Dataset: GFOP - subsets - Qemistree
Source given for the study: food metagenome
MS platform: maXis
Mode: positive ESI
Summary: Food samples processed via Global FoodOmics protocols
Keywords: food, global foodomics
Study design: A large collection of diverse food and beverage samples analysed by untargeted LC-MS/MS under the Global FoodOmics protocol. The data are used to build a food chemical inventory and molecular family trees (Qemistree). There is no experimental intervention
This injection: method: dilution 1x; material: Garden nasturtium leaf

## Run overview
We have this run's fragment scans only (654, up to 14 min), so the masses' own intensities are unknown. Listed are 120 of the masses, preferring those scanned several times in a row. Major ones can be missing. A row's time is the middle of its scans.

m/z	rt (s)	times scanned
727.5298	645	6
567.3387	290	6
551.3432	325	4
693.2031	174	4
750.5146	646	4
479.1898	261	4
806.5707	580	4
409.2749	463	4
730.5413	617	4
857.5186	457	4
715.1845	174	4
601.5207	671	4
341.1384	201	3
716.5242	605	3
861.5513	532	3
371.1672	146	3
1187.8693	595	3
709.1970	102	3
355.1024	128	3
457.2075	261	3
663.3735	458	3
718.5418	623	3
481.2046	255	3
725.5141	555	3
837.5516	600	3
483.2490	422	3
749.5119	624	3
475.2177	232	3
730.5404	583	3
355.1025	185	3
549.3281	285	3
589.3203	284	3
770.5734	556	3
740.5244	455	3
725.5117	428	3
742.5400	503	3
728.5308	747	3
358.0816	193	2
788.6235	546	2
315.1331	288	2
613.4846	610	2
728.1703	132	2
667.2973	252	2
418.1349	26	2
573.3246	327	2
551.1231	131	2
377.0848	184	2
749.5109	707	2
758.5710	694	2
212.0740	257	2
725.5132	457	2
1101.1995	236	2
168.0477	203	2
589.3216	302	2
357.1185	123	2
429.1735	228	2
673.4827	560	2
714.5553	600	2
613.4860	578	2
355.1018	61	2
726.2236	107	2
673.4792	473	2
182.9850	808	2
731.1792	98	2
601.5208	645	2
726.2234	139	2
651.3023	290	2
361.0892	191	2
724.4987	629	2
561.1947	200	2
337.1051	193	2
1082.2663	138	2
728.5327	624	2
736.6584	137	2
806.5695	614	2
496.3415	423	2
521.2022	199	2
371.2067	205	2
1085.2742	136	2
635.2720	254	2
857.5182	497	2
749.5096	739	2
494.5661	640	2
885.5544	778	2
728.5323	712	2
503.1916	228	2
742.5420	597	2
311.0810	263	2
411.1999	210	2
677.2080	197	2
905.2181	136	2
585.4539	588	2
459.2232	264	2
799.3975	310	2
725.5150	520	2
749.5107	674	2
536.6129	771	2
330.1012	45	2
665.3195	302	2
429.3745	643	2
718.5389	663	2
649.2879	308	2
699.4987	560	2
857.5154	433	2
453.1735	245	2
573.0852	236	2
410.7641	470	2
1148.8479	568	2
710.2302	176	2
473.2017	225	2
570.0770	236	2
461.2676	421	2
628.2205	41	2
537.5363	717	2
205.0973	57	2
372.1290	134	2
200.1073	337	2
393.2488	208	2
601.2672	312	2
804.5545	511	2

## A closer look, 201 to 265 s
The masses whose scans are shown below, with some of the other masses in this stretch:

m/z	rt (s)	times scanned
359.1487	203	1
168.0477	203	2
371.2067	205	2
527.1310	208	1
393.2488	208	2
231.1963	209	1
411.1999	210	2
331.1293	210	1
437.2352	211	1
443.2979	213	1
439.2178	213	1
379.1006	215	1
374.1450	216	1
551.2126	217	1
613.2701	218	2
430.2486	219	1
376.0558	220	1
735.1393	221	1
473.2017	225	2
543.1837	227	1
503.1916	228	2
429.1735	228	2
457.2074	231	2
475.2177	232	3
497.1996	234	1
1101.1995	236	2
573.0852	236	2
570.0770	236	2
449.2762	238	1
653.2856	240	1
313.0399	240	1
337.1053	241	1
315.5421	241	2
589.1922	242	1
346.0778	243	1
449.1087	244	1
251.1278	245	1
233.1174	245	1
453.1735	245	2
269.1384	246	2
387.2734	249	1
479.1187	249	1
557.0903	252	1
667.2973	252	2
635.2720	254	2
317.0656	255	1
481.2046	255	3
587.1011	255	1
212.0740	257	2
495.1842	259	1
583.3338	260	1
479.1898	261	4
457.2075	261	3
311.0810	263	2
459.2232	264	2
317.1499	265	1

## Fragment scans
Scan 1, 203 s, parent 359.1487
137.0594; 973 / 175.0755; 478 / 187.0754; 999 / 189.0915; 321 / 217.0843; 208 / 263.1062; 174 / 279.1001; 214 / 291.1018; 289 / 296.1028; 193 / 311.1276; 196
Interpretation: Peaks explained: 187.0754 C12H11O2+, 137.0594 C8H9O2+. Tentatively pinoresinol, COc1cc(C2OCC3C(c4ccc(O)c(OC)c4)OCC23)ccc1O (C20H22O6, [M+H]+).
Chance of each structure for C20H22O6 [M+H]+: pinoresinol, COc1cc(C2OCC3C(c4ccc(O)c(OC)c4)OCC23)ccc1O (58%) | COc1ccc(C2OCC3C(c4ccc(O)c(OC)c4)OCC23)cc1O (7%) | COc1ccc(C2OCC3C(c4ccc(OC)c(O)c4)OCC23)cc1O (5%) | COc1cc(C2c3cc(O)c(OC)cc3CC3C(O)OCC23)ccc1O (3%) | not listed (27%)

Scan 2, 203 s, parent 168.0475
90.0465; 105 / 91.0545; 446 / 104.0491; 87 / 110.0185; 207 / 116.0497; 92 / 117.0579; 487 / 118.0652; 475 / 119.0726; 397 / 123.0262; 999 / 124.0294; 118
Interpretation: Mass differences fit CH3NO to 123.0262. Ion C8H10NOS+, likely [M+H]+ of C8H9NOS; structure open.

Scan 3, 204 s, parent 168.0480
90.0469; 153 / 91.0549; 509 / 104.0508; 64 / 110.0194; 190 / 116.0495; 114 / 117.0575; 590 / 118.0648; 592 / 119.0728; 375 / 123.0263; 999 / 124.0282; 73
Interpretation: Fragment formulas: 123.0263 C7H7S+, 118.0648 C8H8N+, 116.0495 C8H6N+, 91.0549 C7H7+. Ion C8H10NOS+, likely [M+H]+ of C8H9NOS; structure open.

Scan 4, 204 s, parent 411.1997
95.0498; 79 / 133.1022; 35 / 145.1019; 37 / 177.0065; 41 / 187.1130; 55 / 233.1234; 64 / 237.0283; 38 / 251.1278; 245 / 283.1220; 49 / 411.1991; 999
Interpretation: Ion formula probably C19H32NaO8+.

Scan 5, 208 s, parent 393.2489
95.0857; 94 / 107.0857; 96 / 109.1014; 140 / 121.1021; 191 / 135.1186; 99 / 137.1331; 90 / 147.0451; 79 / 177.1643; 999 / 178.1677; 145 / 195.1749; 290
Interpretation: Assigned product ions: 195.1749 C13H23O+, 177.1643 C13H21+, 121.1021 C9H13+. Ion C19H37O8+, likely [M+H]+ of C19H36O8; structure open.

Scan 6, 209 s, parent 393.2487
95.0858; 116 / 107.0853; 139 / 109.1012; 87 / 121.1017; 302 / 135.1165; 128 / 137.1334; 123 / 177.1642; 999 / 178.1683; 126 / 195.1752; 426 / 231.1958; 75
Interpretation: Ion C19H37O8+, likely [M+H]+ of C19H36O8; structure open.

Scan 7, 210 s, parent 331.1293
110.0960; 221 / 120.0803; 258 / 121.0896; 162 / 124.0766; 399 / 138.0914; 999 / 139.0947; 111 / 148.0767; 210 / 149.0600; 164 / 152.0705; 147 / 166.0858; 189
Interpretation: The ion is C17H19N2O5+.

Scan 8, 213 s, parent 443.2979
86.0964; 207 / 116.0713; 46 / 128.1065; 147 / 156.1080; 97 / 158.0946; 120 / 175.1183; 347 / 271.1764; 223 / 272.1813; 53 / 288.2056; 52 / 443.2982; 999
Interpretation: Ion C20H39N6O5+, likely [M+H]+ of C20H38N6O5; structure open.
Chance of each structure for C20H38N6O5 [M+H]+: Leupeptin acid, CC(=O)NC(CC(C)C)C(=O)NC(CC(C)C)C(=O)NC(CCCN=C(N)N)C(=O)O (19%) | CCC(C)C(NC(C)=O)C(=O)NC(CC(C)C)C(=O)NC(CCCN=C(N)N)C(=O)O (in silico) (7%) | not listed (74%)

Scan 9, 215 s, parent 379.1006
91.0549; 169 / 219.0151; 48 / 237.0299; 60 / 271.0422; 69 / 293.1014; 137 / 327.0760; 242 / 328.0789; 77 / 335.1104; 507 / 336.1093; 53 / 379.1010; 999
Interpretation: Mass differences fit CO2 to 335.1104, C3H2O3 to 293.1014. [M+Na]+ of C16H20O9; a weak lead is O=C(O)CC(=O)OCC1OC(OCc2ccccc2)C(O)C(O)C1O or something close to it.

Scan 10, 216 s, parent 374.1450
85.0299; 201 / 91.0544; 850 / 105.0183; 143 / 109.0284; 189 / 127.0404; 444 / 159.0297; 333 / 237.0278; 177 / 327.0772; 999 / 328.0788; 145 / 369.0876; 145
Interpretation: Comes out with scan 9, and together they fit one molecule, C16H20O9, as [M+Na]+ there and [M+NH4]+ here. That would make the ion C16H24NO9+.

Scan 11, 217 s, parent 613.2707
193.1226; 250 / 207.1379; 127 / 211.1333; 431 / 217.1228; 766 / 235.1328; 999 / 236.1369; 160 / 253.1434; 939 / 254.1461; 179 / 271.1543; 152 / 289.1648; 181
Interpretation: Assigned product ions: 253.1434 C14H21O4+, 235.1328 C14H19O3+. The ion is C26H45O16+.

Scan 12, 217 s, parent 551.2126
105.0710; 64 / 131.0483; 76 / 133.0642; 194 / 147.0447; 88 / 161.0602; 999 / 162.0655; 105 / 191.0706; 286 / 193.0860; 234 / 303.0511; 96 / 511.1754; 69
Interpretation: Ion C27H35O12+, likely [M+H]+ of C27H34O12; structure open.

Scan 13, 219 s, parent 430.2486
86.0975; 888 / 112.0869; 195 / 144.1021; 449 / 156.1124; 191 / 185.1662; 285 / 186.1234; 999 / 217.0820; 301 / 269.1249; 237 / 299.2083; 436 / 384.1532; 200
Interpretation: By mass alone: 144.1021 C7H14NO2+, 112.0869 C5H10N3+. No confident formula. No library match.

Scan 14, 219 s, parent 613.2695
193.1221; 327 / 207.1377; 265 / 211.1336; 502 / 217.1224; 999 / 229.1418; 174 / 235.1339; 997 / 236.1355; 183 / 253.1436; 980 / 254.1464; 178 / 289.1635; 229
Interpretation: Ion C26H45O16+, likely [M+H]+ of C26H44O16; structure open.
Chance of each structure for C26H44O16 [M+H]+: CC(CC=CCC(C)C(CC(=O)O)OC1OC(CO)C(O)C(O)C1O)C(CC(=O)O)OC1OC(CO)C(O)C(O)C1O (18%) | not listed (82%)

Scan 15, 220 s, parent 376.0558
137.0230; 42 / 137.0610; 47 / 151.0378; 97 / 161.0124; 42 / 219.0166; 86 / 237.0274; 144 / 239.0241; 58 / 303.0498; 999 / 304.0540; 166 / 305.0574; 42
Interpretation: No confident formula. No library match.

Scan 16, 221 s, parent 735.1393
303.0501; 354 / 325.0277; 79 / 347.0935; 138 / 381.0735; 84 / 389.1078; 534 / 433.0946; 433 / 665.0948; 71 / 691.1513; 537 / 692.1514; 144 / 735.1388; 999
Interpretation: Ion C30H32NaO20+, likely [M+Na]+ of C30H32O20; structure open.
Chance of each structure for C30H32O20 [M+Na]+: O=C(O)CC(=O)OCC1OC(OCC2OC(Oc3c(-c4ccc(O)c(O)c4)oc4cc(O)cc(O)c4c3=O)C(O)C(O)C2O)C(O)C(O)C1O (in silico) (10%) | O=C(O)CC(=O)OCC1OC(OC2C(Oc3c(-c4ccc(O)c(O)c4)oc4cc(O)cc(O)c4c3=O)OC(CO)C(O)C2O)C(O)C(O)C1O (in silico) (9%) | not listed (81%)

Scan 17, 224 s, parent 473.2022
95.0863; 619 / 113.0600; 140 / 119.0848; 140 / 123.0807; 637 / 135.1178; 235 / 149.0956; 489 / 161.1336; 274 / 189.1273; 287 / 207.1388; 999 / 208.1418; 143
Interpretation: The ion is C22H33O11+.

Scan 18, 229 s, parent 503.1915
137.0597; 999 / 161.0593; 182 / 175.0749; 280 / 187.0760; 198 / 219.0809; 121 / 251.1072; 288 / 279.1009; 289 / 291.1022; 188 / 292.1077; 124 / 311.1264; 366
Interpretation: Putatively Dehydrodiconiferyl alcohol 4-O-beta-D-glucopyranoside (C26H32O11, [M+H-H2O]+): COc1cc(C=CCO)cc2c1OC(c1ccc(OC3OC(CO)C(O)C(O)C3O)c(OC)c1)C2CO Regioisomers cannot be ruled out by MS2.

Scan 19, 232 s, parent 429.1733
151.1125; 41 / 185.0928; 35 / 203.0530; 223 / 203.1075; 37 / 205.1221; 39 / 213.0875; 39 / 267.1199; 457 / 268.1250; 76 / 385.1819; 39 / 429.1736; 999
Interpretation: Ion C18H30NaO10+, likely [M+Na]+ of C18H30O10; structure open.

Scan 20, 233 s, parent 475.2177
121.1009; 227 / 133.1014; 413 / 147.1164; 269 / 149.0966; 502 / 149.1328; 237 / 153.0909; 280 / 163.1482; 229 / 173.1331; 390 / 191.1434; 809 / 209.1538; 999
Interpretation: Ion C22H35O11+, likely [M+H]+ of C22H34O11; structure open.

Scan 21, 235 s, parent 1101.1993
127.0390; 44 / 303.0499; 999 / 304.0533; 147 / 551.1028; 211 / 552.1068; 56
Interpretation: The ion is C48H45O30+.

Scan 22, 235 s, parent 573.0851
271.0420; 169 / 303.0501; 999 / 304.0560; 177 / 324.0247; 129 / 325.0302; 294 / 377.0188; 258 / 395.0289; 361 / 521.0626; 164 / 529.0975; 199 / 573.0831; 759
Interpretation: Likely Quercetin 3-O-malonylglucoside, O=C(O)CC(=O)OCC1OC(Oc2c(-c3ccc(O)c(O)c3)oc3cc(O)cc(O)c3c2=O)C(O)C(O)C1O or a close isomer (C24H22O15, [M+Na]+).

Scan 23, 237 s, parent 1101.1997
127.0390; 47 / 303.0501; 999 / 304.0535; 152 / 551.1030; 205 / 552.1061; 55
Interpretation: Appears at about the same time as scan 22, and the two masses fit one molecule, C24H22O15, as [M+Na]+ there and [2M+H]+ here. The ion is then C48H45O30+.

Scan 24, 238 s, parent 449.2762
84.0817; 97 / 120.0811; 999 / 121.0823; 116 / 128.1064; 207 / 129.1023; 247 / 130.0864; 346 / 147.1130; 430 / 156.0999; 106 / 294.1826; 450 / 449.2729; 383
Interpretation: Fragment formulas: 147.1130 C6H15N2O2+, 130.0864 C6H12NO2+, 129.1023 C6H13N2O+, 120.0811 C8H10N+. Ion C23H37N4O5+, likely [M+H]+ of C23H36N4O5; structure open. Class: Polypeptides.
Chance of each structure for C23H36N4O5 [M+H]+: CCC(C)C(NC(C)=O)C(=O)NC(Cc1ccccc1)C(=O)NC(CCCCN)C(=O)O (in silico) (12%) | CC(=O)NC(CC(C)C)C(=O)NC(Cc1ccccc1)C(=O)NC(CCCCN)C(=O)O (in silico) (8%) | not listed (80%)

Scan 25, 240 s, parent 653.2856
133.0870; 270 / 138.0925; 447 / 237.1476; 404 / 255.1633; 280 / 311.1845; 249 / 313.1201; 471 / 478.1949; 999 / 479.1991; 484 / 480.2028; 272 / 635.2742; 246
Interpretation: Assigned ions: 255.1633 C9H21F2N4O2+, 237.1476 C7H18FN6O2+, 138.0925 C5H13FNO2+. Formula only (level 4): C28H38F2N8O8, [M+H]+.

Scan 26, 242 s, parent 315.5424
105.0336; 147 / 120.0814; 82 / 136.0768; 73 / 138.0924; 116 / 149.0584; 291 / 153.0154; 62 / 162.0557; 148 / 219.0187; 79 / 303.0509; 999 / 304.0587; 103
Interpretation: No confident formula. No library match.

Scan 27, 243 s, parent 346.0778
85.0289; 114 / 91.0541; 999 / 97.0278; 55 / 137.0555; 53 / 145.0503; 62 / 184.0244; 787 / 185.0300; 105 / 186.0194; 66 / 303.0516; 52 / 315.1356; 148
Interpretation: Mass differences fit C6H10O5 to 184.0244. [M+H]+ of C14H19NO5S2, probably OCC1OC(SC(=S)NCc2ccccc2)C(O)C(O)C1O. Class: Organooxygen compounds.
Chance of each structure for C14H19NO5S2 [M+H]+: OCC1OC(SC(=S)NCc2ccccc2)C(O)C(O)C1O (73%) | not listed (27%)

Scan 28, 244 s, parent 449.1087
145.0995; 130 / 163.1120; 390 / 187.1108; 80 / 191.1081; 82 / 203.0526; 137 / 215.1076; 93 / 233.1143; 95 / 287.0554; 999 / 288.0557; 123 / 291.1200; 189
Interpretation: The ion is C21H21O11+.

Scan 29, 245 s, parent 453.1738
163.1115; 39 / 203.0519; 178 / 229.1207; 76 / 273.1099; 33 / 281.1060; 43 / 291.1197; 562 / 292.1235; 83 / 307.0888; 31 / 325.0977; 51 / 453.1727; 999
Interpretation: Assigned product ions: 291.1197 C14H20NaO5+, 229.1207 C13H18NaO2+, 203.0519 C6H12NaO6+. Ion C20H30NaO10+, likely [M+Na]+ of C20H30O10; structure open.

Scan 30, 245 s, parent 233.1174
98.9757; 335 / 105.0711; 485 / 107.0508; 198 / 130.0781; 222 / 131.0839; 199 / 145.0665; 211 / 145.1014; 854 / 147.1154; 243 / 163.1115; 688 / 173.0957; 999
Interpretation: The ion is C14H17O3+. This ion alone may not settle the call.

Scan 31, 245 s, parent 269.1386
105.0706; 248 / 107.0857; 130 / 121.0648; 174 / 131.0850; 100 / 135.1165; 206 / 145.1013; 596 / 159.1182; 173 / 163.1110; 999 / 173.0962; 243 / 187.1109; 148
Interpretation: Ion C14H21O5+, likely [M+H]+ of C14H20O5; structure open.

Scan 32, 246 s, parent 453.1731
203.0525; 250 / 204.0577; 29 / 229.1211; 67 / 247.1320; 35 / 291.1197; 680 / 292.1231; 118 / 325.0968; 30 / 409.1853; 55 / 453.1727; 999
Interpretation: Peaks explained: 409.1853 C19H30NaO8+, 291.1197 C14H20NaO5+, 203.0525 C6H12NaO6+. Ion C20H30NaO10+, likely [M+Na]+ of C20H30O10; structure open.

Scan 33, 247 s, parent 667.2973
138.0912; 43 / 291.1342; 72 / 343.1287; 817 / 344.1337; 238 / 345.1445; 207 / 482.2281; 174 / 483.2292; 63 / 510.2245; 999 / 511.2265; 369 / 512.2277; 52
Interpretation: Ion formula probably C34H43N4O10+. A better scan would help confirm this.

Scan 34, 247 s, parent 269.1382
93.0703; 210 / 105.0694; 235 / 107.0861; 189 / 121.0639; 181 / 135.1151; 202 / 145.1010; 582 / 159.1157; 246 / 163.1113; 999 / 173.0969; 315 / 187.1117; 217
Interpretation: Assigned product ions: 163.1113 C11H15O+, 145.1010 C11H13+. Ion C14H21O5+, likely [M+H]+ of C14H20O5; structure open.

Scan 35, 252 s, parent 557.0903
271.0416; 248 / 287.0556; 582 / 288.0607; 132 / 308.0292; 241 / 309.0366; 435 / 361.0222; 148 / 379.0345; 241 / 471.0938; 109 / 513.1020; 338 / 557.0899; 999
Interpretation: Mass differences fit CO2 to 513.1020. Assigned product ions: 513.1020 C23H22NaO12+, 309.0366 C15H10NaO6+, 287.0556 C15H11O6+. [M+Na]+ of C24H22O14; a weak lead is UNII-Y21Y84KXUM, O=C(O)CC(=O)OCC1OC(Oc2c(-c3ccc(O)cc3)oc3cc(O)cc(O)c3c2=O)C(O)C(O)C1O or something close to it.
Chance of each structure for C24H22O14 [M+Na]+: UNII-Y21Y84KXUM, O=C(O)CC(=O)OCC1OC(Oc2c(-c3ccc(O)cc3)oc3cc(O)cc(O)c3c2=O)C(O)C(O)C1O (15%) | Luteolin 7-O-(6''-malonylglucoside), O=C(O)CC(=O)OCC1OC(Oc2cc(O)c3c(=O)cc(-c4ccc(O)c(O)c4)oc3c2)C(O)C(O)C1O (5%) | O=C(O)CC(=O)OC1C(CO)OC(Oc2c(-c3ccc(O)cc3)oc3cc(O)cc(O)c3c2=O)C(O)C1O (4%) | O=C(O)CC(=O)OCC1OC(Oc2cc3c(O)cc(=O)cc-3oc2-c2ccc(O)c(O)c2)C(O)C(O)C1O (3%) | not listed (73%)

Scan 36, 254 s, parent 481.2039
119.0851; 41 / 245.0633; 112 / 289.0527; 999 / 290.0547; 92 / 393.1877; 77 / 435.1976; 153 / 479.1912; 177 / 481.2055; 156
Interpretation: Ion C22H34NaO10+, likely [M+Na]+ of C22H34O10; structure open.

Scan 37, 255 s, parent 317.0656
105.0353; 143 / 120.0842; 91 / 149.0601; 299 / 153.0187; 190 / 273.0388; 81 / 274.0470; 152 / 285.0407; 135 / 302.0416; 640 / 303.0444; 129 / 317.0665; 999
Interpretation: Assigned ions: 285.0407 C15H9O6+, 273.0388 C14H9O6+, 153.0187 C7H5O4+, 149.0601 C9H9O2+. The ion is C16H13O7+.

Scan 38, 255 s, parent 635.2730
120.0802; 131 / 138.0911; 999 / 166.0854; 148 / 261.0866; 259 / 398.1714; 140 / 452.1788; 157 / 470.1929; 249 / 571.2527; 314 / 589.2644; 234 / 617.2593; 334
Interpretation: Assigned ions: 617.2593 C33H37N4O8+, 261.0866 C13H13N2O4+, 138.0911 C8H12NO+. Ion C33H39N4O9+, likely [M+H]+ of C33H38N4O9; structure open. Class: Tetrapyrroles and derivatives.

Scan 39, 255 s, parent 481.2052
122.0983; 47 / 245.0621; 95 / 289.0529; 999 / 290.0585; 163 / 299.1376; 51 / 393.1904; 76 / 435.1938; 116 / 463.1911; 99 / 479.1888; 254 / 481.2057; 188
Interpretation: Ion C22H34NaO10+, likely [M+Na]+ of C22H34O10; structure open. A better scan would help confirm this.
Chance of each structure for C22H34O10 [M+Na]+: CC1=CC(O)CC(C)(C)C1C=CC(C)OC1OC(COC(=O)CC(=O)O)C(O)C(O)C1O (in silico) (9%) | CC1=C(C=CC(C)O)C(C)(C)CC(OC2OC(COC(=O)CC(=O)O)C(O)C(O)C2O)C1 (in silico) (3%) | not listed (88%)

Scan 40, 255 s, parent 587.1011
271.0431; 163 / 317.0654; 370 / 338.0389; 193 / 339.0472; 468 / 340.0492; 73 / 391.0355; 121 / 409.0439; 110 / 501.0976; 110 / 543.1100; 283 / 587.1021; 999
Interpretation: Ion C25H24NaO15+, likely [M+Na]+ of C25H24O15; structure open.
Chance of each structure for C25H24O15 [M+Na]+: Isorhamnetin 3-(6''-malonylglucoside), COc1cc(-c2oc3cc(O)cc(O)c3c(=O)c2OC2OC(COC(=O)CC(=O)O)C(O)C(O)C2O)ccc1O (24%) | COc1cc(O)c2c(=O)c(OC3OC(COC(=O)CC(=O)O)C(O)C(O)C3O)c(-c3ccc(O)c(O)c3)oc2c1 (in silico) (12%) | not listed (64%)

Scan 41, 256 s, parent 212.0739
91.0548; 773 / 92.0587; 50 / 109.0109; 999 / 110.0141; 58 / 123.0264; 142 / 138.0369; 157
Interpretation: The ion is C10H14NO2S+.

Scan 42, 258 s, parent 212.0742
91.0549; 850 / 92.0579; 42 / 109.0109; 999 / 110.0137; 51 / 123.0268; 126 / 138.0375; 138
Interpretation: The ion is C10H14NO2S+.

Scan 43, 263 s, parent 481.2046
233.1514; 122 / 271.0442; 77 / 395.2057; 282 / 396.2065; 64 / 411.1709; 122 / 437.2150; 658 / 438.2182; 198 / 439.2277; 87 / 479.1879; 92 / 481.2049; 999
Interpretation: Ion C22H34NaO10+, likely [M+Na]+ of C22H34O10; structure open.

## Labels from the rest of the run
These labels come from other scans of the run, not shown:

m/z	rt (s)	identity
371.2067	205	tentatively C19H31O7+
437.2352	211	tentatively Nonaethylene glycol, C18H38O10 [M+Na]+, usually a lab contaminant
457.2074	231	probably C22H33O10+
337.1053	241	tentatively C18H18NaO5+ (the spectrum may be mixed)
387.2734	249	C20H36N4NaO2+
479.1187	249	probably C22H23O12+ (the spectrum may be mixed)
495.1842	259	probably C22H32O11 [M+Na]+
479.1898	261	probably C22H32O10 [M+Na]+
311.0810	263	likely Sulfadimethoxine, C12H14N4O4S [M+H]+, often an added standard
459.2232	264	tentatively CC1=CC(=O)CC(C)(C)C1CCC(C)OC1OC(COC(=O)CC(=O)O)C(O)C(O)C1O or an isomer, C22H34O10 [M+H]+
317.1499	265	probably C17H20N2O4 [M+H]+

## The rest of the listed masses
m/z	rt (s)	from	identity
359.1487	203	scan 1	tentatively pinoresinol, C20H22O6 [M+H]+
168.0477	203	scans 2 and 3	probably C8H9NOS [M+H]+
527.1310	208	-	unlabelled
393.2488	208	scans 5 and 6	probably C19H36O8 [M+H]+
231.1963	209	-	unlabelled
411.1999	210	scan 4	tentatively C19H32NaO8+
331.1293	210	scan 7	C17H19N2O5+
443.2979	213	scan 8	probably C20H38N6O5 [M+H]+
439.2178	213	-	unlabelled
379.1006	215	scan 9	tentatively O=C(O)CC(=O)OCC1OC(OCc2ccccc2)C(O)C(O)C1O or an isomer, C16H20O9 [M+Na]+
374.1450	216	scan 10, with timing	probably [M+NH4]+ of the molecule that gives 379.1006 (tentatively O=C(O)CC(=O)OCC1OC(OCc2ccccc2)C(O)C(O)C1O or an isomer)
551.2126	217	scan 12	probably C27H34O12 [M+H]+
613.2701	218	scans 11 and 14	probably C26H44O16 [M+H]+
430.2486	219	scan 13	unlabelled
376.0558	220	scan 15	unlabelled
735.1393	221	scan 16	probably C30H32O20 [M+Na]+
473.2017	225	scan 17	C22H33O11+
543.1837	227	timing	probably [M+Na]+ of the molecule that gives 503.1916 (C26H32O11)
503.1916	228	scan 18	putatively Dehydrodiconiferyl alcohol 4-O-beta-D-glucopyranoside or an isomer, C26H32O11 [M+H-H2O]+
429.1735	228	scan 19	probably C18H30O10 [M+Na]+
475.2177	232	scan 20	probably C22H34O11 [M+H]+
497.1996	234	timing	probably [M+Na]+ of the molecule that gives 475.2177 (C22H34O11)
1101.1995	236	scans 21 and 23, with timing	probably [2M+H]+ of the molecule that gives 573.0852 (likely Quercetin 3-O-malonylglucoside or an isomer)
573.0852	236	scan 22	likely Quercetin 3-O-malonylglucoside or an isomer, C24H22O15 [M+Na]+
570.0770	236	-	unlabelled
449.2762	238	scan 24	probably C23H36N4O5 [M+H]+
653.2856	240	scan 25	probably C28H38F2N8O8 [M+H]+
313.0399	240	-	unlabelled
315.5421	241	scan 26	unlabelled
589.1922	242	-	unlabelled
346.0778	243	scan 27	likely OCC1OC(SC(=S)NCc2ccccc2)C(O)C(O)C1O, C14H19NO5S2 [M+H]+
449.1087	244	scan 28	C21H21O11+
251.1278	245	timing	probably [M+H-H2O]+ of the molecule that gives 269.1384 (C14H20O5)
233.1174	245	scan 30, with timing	probably [M+H-2H2O]+ of the molecule that gives 269.1384 (C14H20O5)
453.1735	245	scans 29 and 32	probably C20H30O10 [M+Na]+
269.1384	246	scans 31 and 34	probably C14H20O5 [M+H]+
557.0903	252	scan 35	tentatively UNII-Y21Y84KXUM or an isomer, C24H22O14 [M+Na]+
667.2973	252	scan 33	tentatively C34H43N4O10+
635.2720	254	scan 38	probably C33H38N4O9 [M+H]+
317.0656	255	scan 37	C16H13O7+
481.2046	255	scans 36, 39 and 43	probably C22H34O10 [M+Na]+
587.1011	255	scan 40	probably C25H24O15 [M+Na]+
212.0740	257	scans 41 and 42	C10H14NO2S+
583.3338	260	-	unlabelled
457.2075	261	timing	probably [M+H]+ of the molecule that gives 479.1898 (C22H32O10)

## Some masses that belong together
- At 215 s, 2 masses probably come from one molecule, tentatively O=C(O)CC(=O)OCC1OC(OCc2ccccc2)C(O)C(O)C1O or an isomer (C16H20O9): 379.1006 [M+Na]+ and 374.1450 [M+NH4]+.
- At 228 s, 2 masses probably come from one molecule, putatively Dehydrodiconiferyl alcohol 4-O-beta-D-glucopyranoside or an isomer (C26H32O11): 503.1916 [M+H-H2O]+ and 543.1837 [M+Na]+.
- At 232 s, 2 masses probably come from one molecule, C22H34O11: 475.2177 [M+H]+ and 497.1996 [M+Na]+.
- At 236 s, 2 masses probably come from one molecule, likely Quercetin 3-O-malonylglucoside or an isomer (C24H22O15): 573.0852 [M+Na]+ and 1101.1995 [2M+H]+.
- At 246 s, 3 masses probably come from one molecule, C14H20O5: 269.1384 [M+H]+, 251.1278 [M+H-H2O]+ and 233.1174 [M+H-2H2O]+.
- At 261 s, 2 masses probably come from one molecule, C22H32O10: 479.1898 [M+Na]+ and 457.2075 [M+H]+.